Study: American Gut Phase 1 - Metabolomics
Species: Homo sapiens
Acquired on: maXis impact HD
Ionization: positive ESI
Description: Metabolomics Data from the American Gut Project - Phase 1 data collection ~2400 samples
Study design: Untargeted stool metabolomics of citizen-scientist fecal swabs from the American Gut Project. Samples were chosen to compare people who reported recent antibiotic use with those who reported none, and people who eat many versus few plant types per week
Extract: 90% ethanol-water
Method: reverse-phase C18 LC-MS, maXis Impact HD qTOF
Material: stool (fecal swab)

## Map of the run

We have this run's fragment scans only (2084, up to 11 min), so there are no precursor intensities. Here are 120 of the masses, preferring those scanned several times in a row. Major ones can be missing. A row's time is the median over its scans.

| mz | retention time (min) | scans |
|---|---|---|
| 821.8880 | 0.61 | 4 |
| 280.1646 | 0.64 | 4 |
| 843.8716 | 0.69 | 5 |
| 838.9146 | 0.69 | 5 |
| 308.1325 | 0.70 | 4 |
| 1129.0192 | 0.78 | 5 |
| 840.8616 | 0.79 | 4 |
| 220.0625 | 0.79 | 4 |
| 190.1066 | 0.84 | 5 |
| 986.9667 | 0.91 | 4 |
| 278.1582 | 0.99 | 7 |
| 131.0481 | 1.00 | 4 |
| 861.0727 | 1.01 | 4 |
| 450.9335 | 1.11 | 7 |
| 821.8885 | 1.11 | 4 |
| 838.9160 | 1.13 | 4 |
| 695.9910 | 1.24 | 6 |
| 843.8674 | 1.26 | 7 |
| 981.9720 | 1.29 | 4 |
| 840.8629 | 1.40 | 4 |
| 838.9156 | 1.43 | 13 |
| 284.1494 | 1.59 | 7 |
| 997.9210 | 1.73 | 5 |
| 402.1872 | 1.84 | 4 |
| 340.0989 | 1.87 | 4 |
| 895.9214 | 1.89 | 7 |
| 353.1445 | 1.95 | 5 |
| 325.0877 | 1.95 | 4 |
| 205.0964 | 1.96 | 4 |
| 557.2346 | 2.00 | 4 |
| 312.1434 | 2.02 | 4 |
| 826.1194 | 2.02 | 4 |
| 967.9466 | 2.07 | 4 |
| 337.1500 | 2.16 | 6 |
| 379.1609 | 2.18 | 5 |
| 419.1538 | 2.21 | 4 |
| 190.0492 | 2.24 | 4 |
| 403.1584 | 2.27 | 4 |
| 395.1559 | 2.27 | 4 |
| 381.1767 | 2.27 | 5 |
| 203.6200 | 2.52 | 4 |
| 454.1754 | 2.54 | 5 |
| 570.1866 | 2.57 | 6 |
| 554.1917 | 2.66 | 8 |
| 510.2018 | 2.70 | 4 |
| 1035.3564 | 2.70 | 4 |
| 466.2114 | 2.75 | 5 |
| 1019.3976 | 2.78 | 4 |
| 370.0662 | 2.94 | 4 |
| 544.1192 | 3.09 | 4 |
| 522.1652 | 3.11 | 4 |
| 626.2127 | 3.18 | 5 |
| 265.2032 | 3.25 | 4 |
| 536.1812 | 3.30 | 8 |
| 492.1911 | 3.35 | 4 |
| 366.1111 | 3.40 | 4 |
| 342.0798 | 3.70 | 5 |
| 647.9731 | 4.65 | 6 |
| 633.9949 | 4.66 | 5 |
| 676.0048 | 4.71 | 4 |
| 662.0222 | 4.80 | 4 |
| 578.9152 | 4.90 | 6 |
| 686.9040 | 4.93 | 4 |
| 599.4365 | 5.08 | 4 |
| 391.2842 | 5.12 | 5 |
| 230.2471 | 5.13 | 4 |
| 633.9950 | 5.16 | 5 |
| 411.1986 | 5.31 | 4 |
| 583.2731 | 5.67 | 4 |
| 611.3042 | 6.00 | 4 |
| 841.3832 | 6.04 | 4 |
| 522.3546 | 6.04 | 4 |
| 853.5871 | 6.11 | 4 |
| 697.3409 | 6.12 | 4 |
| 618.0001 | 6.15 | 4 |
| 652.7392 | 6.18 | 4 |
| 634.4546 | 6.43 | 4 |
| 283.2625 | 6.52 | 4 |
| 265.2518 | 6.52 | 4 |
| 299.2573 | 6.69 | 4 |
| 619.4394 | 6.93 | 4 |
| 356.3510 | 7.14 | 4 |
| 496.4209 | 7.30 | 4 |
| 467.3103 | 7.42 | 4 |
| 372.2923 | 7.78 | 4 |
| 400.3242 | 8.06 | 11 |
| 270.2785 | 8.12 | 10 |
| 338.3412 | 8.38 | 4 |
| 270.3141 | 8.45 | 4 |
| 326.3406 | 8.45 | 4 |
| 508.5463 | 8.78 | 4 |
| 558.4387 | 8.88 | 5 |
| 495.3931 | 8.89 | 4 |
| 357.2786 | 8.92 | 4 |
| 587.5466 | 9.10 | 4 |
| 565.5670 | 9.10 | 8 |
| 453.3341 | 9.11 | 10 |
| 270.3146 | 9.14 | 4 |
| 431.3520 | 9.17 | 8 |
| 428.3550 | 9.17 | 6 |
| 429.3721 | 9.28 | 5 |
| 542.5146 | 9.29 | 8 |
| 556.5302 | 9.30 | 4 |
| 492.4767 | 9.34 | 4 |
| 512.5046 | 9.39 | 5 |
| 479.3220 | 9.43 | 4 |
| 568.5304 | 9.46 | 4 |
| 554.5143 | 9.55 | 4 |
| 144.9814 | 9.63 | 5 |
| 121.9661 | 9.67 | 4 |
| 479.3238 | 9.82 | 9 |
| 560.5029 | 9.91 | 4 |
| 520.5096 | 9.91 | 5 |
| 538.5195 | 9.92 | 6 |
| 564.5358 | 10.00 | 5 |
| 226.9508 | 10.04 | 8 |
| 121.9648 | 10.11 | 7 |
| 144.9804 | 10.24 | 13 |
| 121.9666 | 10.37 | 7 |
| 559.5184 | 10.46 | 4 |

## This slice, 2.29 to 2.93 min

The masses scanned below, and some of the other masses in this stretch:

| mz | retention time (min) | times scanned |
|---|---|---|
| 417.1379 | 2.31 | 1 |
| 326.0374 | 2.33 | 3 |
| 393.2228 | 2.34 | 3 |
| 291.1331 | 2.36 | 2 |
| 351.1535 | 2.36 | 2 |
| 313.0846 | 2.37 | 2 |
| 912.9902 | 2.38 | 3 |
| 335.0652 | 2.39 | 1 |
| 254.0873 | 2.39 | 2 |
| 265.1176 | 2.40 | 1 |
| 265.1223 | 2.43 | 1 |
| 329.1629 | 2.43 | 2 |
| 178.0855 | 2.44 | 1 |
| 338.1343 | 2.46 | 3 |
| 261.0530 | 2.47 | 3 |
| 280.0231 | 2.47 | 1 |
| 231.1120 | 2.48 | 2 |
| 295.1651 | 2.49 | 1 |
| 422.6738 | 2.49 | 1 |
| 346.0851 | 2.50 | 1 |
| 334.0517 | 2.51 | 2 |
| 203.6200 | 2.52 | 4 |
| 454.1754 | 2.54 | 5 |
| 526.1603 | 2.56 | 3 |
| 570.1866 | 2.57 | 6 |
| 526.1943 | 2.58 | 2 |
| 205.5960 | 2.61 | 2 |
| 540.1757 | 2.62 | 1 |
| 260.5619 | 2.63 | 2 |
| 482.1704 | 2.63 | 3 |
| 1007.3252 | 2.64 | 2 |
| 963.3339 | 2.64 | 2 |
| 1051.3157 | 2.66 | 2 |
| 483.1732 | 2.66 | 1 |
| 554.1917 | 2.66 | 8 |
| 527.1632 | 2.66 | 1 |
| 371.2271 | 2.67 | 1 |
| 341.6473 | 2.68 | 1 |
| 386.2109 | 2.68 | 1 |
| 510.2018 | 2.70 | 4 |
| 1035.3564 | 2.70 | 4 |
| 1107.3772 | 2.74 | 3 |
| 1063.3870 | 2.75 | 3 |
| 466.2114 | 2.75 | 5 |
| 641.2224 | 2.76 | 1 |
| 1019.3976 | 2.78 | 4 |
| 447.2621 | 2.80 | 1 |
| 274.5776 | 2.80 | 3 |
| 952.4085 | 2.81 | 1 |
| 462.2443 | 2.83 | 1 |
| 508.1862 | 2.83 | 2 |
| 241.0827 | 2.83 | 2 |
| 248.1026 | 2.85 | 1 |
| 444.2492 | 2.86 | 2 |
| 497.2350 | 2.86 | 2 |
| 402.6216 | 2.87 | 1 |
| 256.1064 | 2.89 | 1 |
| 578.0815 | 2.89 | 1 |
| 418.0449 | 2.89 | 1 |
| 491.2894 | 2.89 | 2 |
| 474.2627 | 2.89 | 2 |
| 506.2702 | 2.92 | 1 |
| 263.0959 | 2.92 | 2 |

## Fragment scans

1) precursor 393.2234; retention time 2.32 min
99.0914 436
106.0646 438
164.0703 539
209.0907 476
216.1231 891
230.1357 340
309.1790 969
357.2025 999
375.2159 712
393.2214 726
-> C17H33N2O8+; most likely C17H32N2O8 as [M+H]+. No structure assigned. Estimated probability 0.91. Likely class: Carboxylic acids and derivatives.
Peak assignments: 393.2214 precursor; 309.1790 C16H25N2O4+; 216.1231 C10H18NO4+; 209.0907 C10H13N2O3+; 164.0703 C9H10NO2+; 106.0646 C7H8N+; 99.0914 C5H11N2+

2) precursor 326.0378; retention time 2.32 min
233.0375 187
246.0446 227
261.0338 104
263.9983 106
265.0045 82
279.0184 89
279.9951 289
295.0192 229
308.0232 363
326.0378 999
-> Best ion formula, uncertain: C11H12N5O3S2+. Estimated probability 0.74.
Peak assignments: 326.0378 precursor; 295.0192 C10H9N5O2S2+•; 279.9951 C9H6N5O2S2+ loss of C2H6O; 263.9983 C9H6N5OS2+ loss of C2H6O2; 246.0446 C10H8N5OS+ loss of CH4O2S

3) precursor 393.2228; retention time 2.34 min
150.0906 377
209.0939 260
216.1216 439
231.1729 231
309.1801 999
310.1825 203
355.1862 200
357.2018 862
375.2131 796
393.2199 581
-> C17H33N2O8+; most likely C17H32N2O8 as [M+H]+. No structure assigned. Estimated probability 0.94. Likely class: Carboxylic acids and derivatives.
Peak assignments: 393.2199 precursor; 357.2018 C17H29N2O6+ loss of 2 H2O; 309.1801 C16H25N2O4+; 231.1729 C16H23O+; 216.1216 C10H18NO4+; 209.0939 C15H13O+; 150.0906 C9H12NO+

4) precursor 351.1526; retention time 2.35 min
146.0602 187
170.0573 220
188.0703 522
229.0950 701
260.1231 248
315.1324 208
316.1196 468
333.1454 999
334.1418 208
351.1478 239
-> Unassigned.

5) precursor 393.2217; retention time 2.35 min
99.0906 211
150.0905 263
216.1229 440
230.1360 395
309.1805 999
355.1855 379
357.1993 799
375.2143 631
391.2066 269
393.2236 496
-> C17H33N2O8+; most likely C17H32N2O8 as [M+H]+. No structure assigned. Estimated probability 0.93. Likely class: Carboxylic acids and derivatives.
Peak assignments: 393.2236 precursor; 357.1993 C17H29N2O6+ loss of 2 H2O; 309.1805 C16H25N2O4+; 230.1360 C11H20NO4+; 216.1229 C10H18NO4+; 150.0905 C9H12NO+; 99.0906 C5H11N2+

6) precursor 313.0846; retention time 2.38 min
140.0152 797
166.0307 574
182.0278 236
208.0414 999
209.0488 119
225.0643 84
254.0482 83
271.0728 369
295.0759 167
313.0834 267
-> [M+H]+ of C13H16N2O5S, probably Acetaminophen mercapturate, CC(=O)Nc1ccc(O)c(SCC(NC(C)=O)C(=O)O)c1. Estimated probability 0.73.
Ranked candidates for C13H16N2O5S [M+H]+: 0.73 Acetaminophen mercapturate, CC(=O)Nc1ccc(O)c(SCC(NC(C)=O)C(=O)O)c1; 0.27 something else
Peak assignments: 313.0834 precursor; 271.0728 C11H15N2O4S+ loss of C2H2O; 254.0482 C11H12NO4S+ loss of C2H5NO; 225.0643 C13H9N2O2+; 209.0488 C10H11NO2S+•; 208.0414 C10H10NO2S+; 166.0307 C8H8NOS+; 140.0152 C6H6NOS+

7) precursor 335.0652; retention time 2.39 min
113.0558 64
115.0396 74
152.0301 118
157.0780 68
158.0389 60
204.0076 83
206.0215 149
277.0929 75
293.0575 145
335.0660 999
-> Appears at about the same time as scan 6, and together they fit one molecule, C13H16N2O5S, as [M+H]+ there and [M+Na]+ here. The ion is then C13H16N2NaO5S+.
Peak assignments: 335.0660 precursor; 293.0575 C13H13N2O4S+; 204.0076 C8H7NNaO2S+; 157.0780 C7H13N2S+; 152.0301 C5H7NNaO3+; 115.0396 C6H6NNa+•; 113.0558 C4H10NaO2+

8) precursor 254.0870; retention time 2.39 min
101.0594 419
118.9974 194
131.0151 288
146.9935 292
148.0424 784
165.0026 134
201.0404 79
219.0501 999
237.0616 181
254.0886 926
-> Losses from the precursor: H2O + NH3 to 219.0501. Tentative formulas, best first: C9H20NO3S2+ 0.15.

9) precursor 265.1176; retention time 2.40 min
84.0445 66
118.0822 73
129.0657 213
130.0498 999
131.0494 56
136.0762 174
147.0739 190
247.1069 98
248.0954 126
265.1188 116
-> [M+H]+ of C13H16N2O4: Phenylacetylglutamine, NC(=O)CCC(NC(=O)Cc1ccccc1)C(=O)O. Estimated probability 0.91. Likely class: Carboxylic acids and derivatives.
Ranked candidates for C13H16N2O4 [M+H]+: 0.91 Phenylacetylglutamine, NC(=O)CCC(NC(=O)Cc1ccccc1)C(=O)O; 0.09 something else
Peak assignments: 265.1188 precursor; 247.1069 C13H15N2O3+ loss of H2O; 131.0494 C9H7O+; 130.0498 C5H8NO3+ from *C(CCC(N)=O)C(=O)O; 129.0657 C5H9N2O2+; 84.0445 C4H6NO+

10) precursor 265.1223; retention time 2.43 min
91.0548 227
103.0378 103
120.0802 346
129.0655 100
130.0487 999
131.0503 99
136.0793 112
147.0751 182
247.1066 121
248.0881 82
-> Losses from the precursor: C5H7NO3 to 136.0793. By mass alone: 147.0751 C5H11N2O3+, 130.0487 C5H8NO3+, 120.0802 C8H10N+, 103.0378 C4H7O3+, 91.0548 C7H7+. Possible markers: 120.0802 (phenylalanine immonium), 91.0548 (benzyl or tropylium).

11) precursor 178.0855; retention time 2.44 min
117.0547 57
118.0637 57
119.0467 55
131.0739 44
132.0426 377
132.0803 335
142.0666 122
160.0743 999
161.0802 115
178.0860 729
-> Best ion formula, uncertain: C10H12NO2+. This scan alone may not settle the call. Estimated probability 0.83.
Ranked candidates for C10H11NO2 [M+H]+: 0.06 N-methyl-2-oxo-3-phenylpropanamide, CNC(=O)C(=O)Cc1ccccc1; 0.05 2-(1H-indol-3-yl)ethane-1,1-diol, OC(O)Cc1c[nH]c2ccccc12; 0.89 something else
Peak assignments: 178.0860 precursor; 160.0743 C10H10NO+ loss of H2O; 132.0803 C9H10N+ loss of CH2O2; 118.0637 C8H8N+ loss of C2H4O2

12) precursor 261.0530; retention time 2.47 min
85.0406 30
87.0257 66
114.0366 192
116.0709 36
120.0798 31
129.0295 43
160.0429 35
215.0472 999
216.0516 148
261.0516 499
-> C9H13N2O5S+; most likely C9H12N2O5S as [M+H]+. No structure assigned. Estimated probability 0.96.
Ranked candidates for C9H12N2O5S [M+H]+: 0.34 CC1(C)SC2C(C(=O)O)NC(=O)N2C1C(=O)O; 0.66 something else
Peak assignments: 261.0516 precursor; 215.0472 C8H11N2O3S+ loss of CH2O2; 129.0295 C4H5N2O3+; 114.0366 C5H8NS+; 87.0257 C4H7S+

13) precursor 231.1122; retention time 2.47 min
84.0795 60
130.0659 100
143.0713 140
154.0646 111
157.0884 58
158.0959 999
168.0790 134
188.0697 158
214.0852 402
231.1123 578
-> Tentative: Tetrahydroharman-3-carboxylic acid (C13H14N2O2, [M+H]+), CC1NC(C(=O)O)Cc2c1[nH]c1ccccc21, or a close isomer. Class: Alkaloids and derivatives / Harmala alkaloids.
Peak assignments: 231.1123 precursor; 214.0852 C13H12NO2+ loss of NH3; 188.0697 C11H10NO2+ loss of C2H5N; 168.0790 C12H10N+ loss of CH5NO2; 158.0959 C11H12N+ loss of C2H3NO2; 154.0646 C11H8N+ loss of C2H7NO2; 143.0713 C10H9N+•

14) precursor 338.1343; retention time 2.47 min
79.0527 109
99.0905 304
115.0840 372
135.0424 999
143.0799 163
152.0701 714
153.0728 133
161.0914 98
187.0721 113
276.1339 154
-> C15H20N3O6+; most likely C15H19N3O6 as [M+H]+. No structure assigned. Estimated probability 0.82.
Peak assignments: 276.1339 C14H18N3O3+ loss of CH2O3; 187.0721 C10H9N3O+•; 161.0914 C6H13N2O3+; 152.0701 C8H10NO2+; 143.0799 C6H11N2O2+; 99.0905 C5H11N2+

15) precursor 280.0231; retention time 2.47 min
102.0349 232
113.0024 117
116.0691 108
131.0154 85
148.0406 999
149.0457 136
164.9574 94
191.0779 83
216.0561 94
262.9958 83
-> By mass alone: 116.0691 C5H10NO2+.

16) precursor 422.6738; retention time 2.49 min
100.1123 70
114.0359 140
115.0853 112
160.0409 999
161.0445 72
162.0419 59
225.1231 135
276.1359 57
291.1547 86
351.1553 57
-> By mass alone: 115.0853 C5H11N2O+, 100.1123 C6H14N+.

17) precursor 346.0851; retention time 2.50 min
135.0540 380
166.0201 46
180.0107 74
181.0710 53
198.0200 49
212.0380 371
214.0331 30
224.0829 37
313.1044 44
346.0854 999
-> C16H16N3O4S+; most likely C16H15N3O4S as [M+H]+. No structure assigned. Estimated probability 0.94.
Ranked candidates for C16H15N3O4S [M+H]+: 0.19 COc1c(C(=O)O)cnc(CSc2nc3ccc(O)cc3[nH]2)c1C (in silico); 0.81 something else
Peak assignments: 346.0854 precursor; 313.1044 C16H15N3O4+•; 212.0380 C12H8N2S+•; 198.0200 C8H8NO3S+; 180.0107 C8H6NO2S+; 135.0540 C7H7N2O+

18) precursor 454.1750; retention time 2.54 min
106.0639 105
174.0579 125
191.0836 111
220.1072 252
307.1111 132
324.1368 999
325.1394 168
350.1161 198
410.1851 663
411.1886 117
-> C19H28N5O6S+; most likely C19H27N5O6S as [M+H]+. No structure assigned. Estimated probability 0.81.
Peak assignments: 410.1851 C18H28N5O4S+ loss of CO2; 350.1161 C16H20N3O4S+; 324.1368 C15H22N3O3S+; 307.1111 C15H19N2O3S+; 220.1072 C11H14N3O2+; 174.0579 C7H12NO2S+; 106.0639 C7H8N+

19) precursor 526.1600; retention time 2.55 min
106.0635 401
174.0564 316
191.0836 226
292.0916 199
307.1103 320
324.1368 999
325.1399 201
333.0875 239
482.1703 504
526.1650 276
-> Best ion formula, uncertain: C21H28N5O9S+. Estimated probability 0.63.
Peak assignments: 482.1703 C20H28N5O7S+ loss of CO2; 333.0875 C16H17N2O4S+

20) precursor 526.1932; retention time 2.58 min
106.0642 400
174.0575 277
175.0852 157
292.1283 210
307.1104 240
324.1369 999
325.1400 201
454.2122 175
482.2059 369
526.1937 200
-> By mass alone: 106.0642 C7H8N+.

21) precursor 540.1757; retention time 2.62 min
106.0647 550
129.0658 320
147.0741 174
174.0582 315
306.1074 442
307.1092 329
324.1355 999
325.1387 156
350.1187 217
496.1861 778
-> By mass alone: 106.0647 C7H8N+.

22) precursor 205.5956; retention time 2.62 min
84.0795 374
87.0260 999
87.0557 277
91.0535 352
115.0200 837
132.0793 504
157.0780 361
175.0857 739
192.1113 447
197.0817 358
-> No confident match or formula.

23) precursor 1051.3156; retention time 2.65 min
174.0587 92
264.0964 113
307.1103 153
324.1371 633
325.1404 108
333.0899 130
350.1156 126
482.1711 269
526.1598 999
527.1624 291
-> Best ion formula, uncertain: C42H55N10O18S2+. Estimated probability 0.81.

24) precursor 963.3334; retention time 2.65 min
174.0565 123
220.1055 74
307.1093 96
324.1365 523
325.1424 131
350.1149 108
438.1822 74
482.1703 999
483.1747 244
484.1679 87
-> Best ion formula, uncertain: C40H55N10O14S2+. Another ion of the same compound would help confirm this. Estimated probability 0.61.
Peak assignments: 174.0565 C7H12NO2S+

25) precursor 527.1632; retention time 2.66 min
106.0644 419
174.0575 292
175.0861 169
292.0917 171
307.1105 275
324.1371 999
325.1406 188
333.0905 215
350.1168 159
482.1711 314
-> By mass alone: 106.0644 C7H8N+.

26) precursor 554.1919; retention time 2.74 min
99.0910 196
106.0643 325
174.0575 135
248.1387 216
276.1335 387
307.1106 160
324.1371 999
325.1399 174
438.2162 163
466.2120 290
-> C23H32N5O9S+; most likely C23H31N5O9S as [M+H]+. No structure assigned. Estimated probability 0.81.
Ranked candidates for C23H31N5O9S [M+H]+: 0.28 CCN(CCNC(=O)NC(C(=O)NC(C(=O)O)C1NC(C(=O)O)C(C)(C)S1)c1ccccc1)C(=O)C(=O)O; 0.72 something else
Peak assignments: 466.2120 C21H32N5O5S+ loss of C2O4; 438.2162 C20H32N5O4S+; 276.1335 C14H18N3O3+; 248.1387 C13H18N3O2+; 174.0575 C7H12NO2S+; 106.0643 C7H8N+; 99.0910 C5H11N2+

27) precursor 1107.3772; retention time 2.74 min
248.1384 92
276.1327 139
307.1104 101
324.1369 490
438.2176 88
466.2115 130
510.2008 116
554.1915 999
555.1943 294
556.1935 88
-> Comes out with scan 26, and together they fit one molecule, C23H31N5O9S, as [M+H]+ there and [2M+H]+ here. The ion is then C46H63N10O18S2+.

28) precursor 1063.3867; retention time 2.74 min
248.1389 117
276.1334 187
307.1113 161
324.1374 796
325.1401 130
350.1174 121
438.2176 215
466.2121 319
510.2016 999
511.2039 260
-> No annotation.

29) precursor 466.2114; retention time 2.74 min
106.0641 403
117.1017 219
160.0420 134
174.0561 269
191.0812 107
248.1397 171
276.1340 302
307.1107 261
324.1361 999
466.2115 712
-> By mass alone: 117.1017 C5H13N2O+, 106.0641 C7H8N+.

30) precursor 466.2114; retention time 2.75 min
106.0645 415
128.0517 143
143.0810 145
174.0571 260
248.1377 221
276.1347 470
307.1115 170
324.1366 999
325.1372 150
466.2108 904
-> By mass alone: 106.0645 C7H8N+.

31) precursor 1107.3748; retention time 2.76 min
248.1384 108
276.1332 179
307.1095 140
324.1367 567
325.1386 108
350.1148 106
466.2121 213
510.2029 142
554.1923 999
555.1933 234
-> Appears at about the same time as scan 26, and together they fit one molecule, C23H31N5O9S, as [M+H]+ there and [2M+H]+ here. So this ion is probably C46H63N10O18S2+.

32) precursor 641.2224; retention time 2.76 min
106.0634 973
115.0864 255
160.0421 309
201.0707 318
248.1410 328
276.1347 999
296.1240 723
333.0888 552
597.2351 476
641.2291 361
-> By mass alone: 115.0864 C5H11N2O+.

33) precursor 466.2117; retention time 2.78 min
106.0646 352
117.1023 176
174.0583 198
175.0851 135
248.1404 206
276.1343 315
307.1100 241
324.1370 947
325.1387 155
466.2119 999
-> By mass alone: 117.1023 C5H13N2O+, 106.0646 C7H8N+. Tentative formulas, best first: C21H32N5O5S+ 0.08.

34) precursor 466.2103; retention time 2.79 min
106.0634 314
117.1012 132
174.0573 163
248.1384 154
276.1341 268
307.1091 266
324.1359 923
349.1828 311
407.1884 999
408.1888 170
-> By mass alone: 117.1012 C5H13N2O+.

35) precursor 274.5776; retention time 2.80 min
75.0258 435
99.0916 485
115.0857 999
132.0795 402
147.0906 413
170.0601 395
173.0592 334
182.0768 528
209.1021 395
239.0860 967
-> Unassigned.

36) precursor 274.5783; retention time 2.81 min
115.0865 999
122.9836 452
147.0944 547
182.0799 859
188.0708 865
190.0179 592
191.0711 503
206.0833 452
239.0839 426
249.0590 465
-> No confident match or formula.

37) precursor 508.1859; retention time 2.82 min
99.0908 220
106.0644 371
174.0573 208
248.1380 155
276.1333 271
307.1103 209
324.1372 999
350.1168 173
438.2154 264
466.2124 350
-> By mass alone: 106.0644 C7H8N+, 99.0908 C5H11N2+.

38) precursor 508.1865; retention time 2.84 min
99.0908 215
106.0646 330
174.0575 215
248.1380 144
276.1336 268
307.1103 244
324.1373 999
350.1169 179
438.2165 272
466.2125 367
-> By mass alone: 106.0646 C7H8N+, 99.0908 C5H11N2+.

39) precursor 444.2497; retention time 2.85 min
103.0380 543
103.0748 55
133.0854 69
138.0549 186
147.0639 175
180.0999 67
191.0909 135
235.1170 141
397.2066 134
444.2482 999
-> By mass alone: 138.0549 C7H8NO2+, 103.0380 C4H7O3+.

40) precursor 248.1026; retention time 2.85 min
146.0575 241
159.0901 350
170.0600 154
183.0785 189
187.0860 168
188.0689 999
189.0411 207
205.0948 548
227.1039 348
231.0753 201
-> Level 3: C12H13N3O3 | [M+H]+ | NC(=O)NC(Cc1c[nH]c2ccccc12)C(=O)O or isomer.
Peak assignments: 231.0753 C12H11N2O3+ loss of NH3; 205.0948 C11H13N2O2+ loss of HNCO; 188.0689 C11H10NO2+ loss of CH4N2O; 187.0860 C11H11N2O+ loss of CH3NO2; 170.0600 C11H8NO+ loss of CH6N2O2; 159.0901 C10H11N2+ loss of C2H3NO3

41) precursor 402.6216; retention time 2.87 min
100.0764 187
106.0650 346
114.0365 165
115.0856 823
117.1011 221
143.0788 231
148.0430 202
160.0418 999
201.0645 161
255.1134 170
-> By mass alone: 117.1011 C5H13N2O+, 115.0856 C5H11N2O+, 106.0650 C7H8N+.

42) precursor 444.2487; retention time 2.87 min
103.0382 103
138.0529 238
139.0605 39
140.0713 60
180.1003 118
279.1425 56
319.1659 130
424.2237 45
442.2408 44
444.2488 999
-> By mass alone: 103.0382 C4H7O3+.

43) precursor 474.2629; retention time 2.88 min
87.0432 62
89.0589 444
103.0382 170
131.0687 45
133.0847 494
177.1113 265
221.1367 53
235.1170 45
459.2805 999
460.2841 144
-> By mass alone: 103.0382 C4H7O3+, 89.0589 C4H9O2+, 87.0432 C4H7O2+. Possible markers: 89.0589 (polyethylene glycol unit).

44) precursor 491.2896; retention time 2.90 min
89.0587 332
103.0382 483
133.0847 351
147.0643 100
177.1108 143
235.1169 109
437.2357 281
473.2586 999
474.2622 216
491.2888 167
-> Best ion formula, uncertain: C28H44O5P+. This spectrum alone may not be enough to confirm it.

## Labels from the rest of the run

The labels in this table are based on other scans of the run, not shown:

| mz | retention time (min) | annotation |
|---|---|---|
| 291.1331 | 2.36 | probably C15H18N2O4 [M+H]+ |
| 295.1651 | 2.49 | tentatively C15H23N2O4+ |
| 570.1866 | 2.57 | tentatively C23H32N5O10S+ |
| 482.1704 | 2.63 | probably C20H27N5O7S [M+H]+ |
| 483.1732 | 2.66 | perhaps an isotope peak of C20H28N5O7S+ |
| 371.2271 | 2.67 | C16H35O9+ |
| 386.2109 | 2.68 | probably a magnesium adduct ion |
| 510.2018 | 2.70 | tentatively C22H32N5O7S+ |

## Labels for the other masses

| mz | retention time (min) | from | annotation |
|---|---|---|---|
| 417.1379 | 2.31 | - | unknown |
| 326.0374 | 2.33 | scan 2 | tentatively C11H12N5O3S2+ |
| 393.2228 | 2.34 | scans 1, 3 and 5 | probably C17H32N2O8 [M+H]+ |
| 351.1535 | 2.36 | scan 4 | unknown |
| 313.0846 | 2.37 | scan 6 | likely Acetaminophen mercapturate, C13H16N2O5S [M+H]+ |
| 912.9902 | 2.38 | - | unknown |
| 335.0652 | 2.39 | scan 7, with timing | probably [M+Na]+ of the molecule that gives 313.0846 (likely Acetaminophen mercapturate) |
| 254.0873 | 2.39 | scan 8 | unknown |
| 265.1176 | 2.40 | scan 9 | Phenylacetylglutamine, C13H16N2O4 [M+H]+ |
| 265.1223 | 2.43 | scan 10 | unknown |
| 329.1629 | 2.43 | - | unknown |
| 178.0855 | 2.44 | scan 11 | tentatively C10H12NO2+ |
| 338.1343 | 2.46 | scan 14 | probably C15H19N3O6 [M+H]+ |
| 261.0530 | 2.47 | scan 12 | probably C9H12N2O5S [M+H]+ |
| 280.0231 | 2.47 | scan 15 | unknown |
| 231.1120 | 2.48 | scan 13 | tentatively Tetrahydroharman-3-carboxylic acid or an isomer, C13H14N2O2 [M+H]+ |
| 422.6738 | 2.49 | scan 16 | unknown |
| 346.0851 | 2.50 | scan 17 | probably C16H15N3O4S [M+H]+ |
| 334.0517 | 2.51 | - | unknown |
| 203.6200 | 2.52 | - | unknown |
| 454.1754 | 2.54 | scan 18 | probably C19H27N5O6S [M+H]+ |
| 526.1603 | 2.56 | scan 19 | tentatively C21H28N5O9S+ |
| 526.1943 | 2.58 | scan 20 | unknown |
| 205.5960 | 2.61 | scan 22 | unknown |
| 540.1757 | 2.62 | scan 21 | unknown |
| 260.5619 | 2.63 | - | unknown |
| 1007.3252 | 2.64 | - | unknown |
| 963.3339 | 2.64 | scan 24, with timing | probably [2M+H]+ of the molecule that gives 482.1704 (C20H27N5O7S) |
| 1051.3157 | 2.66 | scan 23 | tentatively C42H55N10O18S2+ |
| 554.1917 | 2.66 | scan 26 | probably C23H31N5O9S [M+H]+ |
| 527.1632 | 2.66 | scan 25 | unknown |
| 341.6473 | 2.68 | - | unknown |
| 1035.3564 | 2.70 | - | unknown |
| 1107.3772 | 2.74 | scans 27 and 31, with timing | probably [2M+H]+ of the molecule that gives 554.1917 (C23H31N5O9S) |
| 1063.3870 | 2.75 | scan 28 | unknown |
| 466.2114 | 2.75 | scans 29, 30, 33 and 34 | unknown |
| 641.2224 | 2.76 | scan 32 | unknown |
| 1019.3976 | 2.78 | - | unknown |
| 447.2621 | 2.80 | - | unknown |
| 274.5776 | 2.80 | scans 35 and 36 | unknown |
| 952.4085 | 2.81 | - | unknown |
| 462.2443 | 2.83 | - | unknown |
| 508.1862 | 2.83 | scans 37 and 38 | unknown |
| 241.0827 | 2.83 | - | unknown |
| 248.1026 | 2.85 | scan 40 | tentatively NC(=O)NC(Cc1c[nH]c2ccccc12)C(=O)O or an isomer, C12H13N3O3 [M+H]+ |
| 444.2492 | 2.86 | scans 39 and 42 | unknown |
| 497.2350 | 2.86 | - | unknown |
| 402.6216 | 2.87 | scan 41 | unknown |
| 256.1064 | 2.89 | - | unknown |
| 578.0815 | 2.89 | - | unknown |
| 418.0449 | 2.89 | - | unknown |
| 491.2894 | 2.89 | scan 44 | tentatively C28H44O5P+ |
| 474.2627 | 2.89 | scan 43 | unknown |
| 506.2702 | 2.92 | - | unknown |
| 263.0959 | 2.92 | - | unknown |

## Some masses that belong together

- At 2.37 min, 2 masses probably come from one molecule, likely Acetaminophen mercapturate (C13H16N2O5S): 313.0846 [M+H]+ and 335.0652 [M+Na]+.
- At 2.63 min, 2 masses probably come from one molecule, C20H27N5O7S: 482.1704 [M+H]+ and 963.3339 [2M+H]+.
- At 2.66 min, 2 masses probably come from one molecule, C23H31N5O9S: 554.1917 [M+H]+ and 1107.3772 [2M+H]+.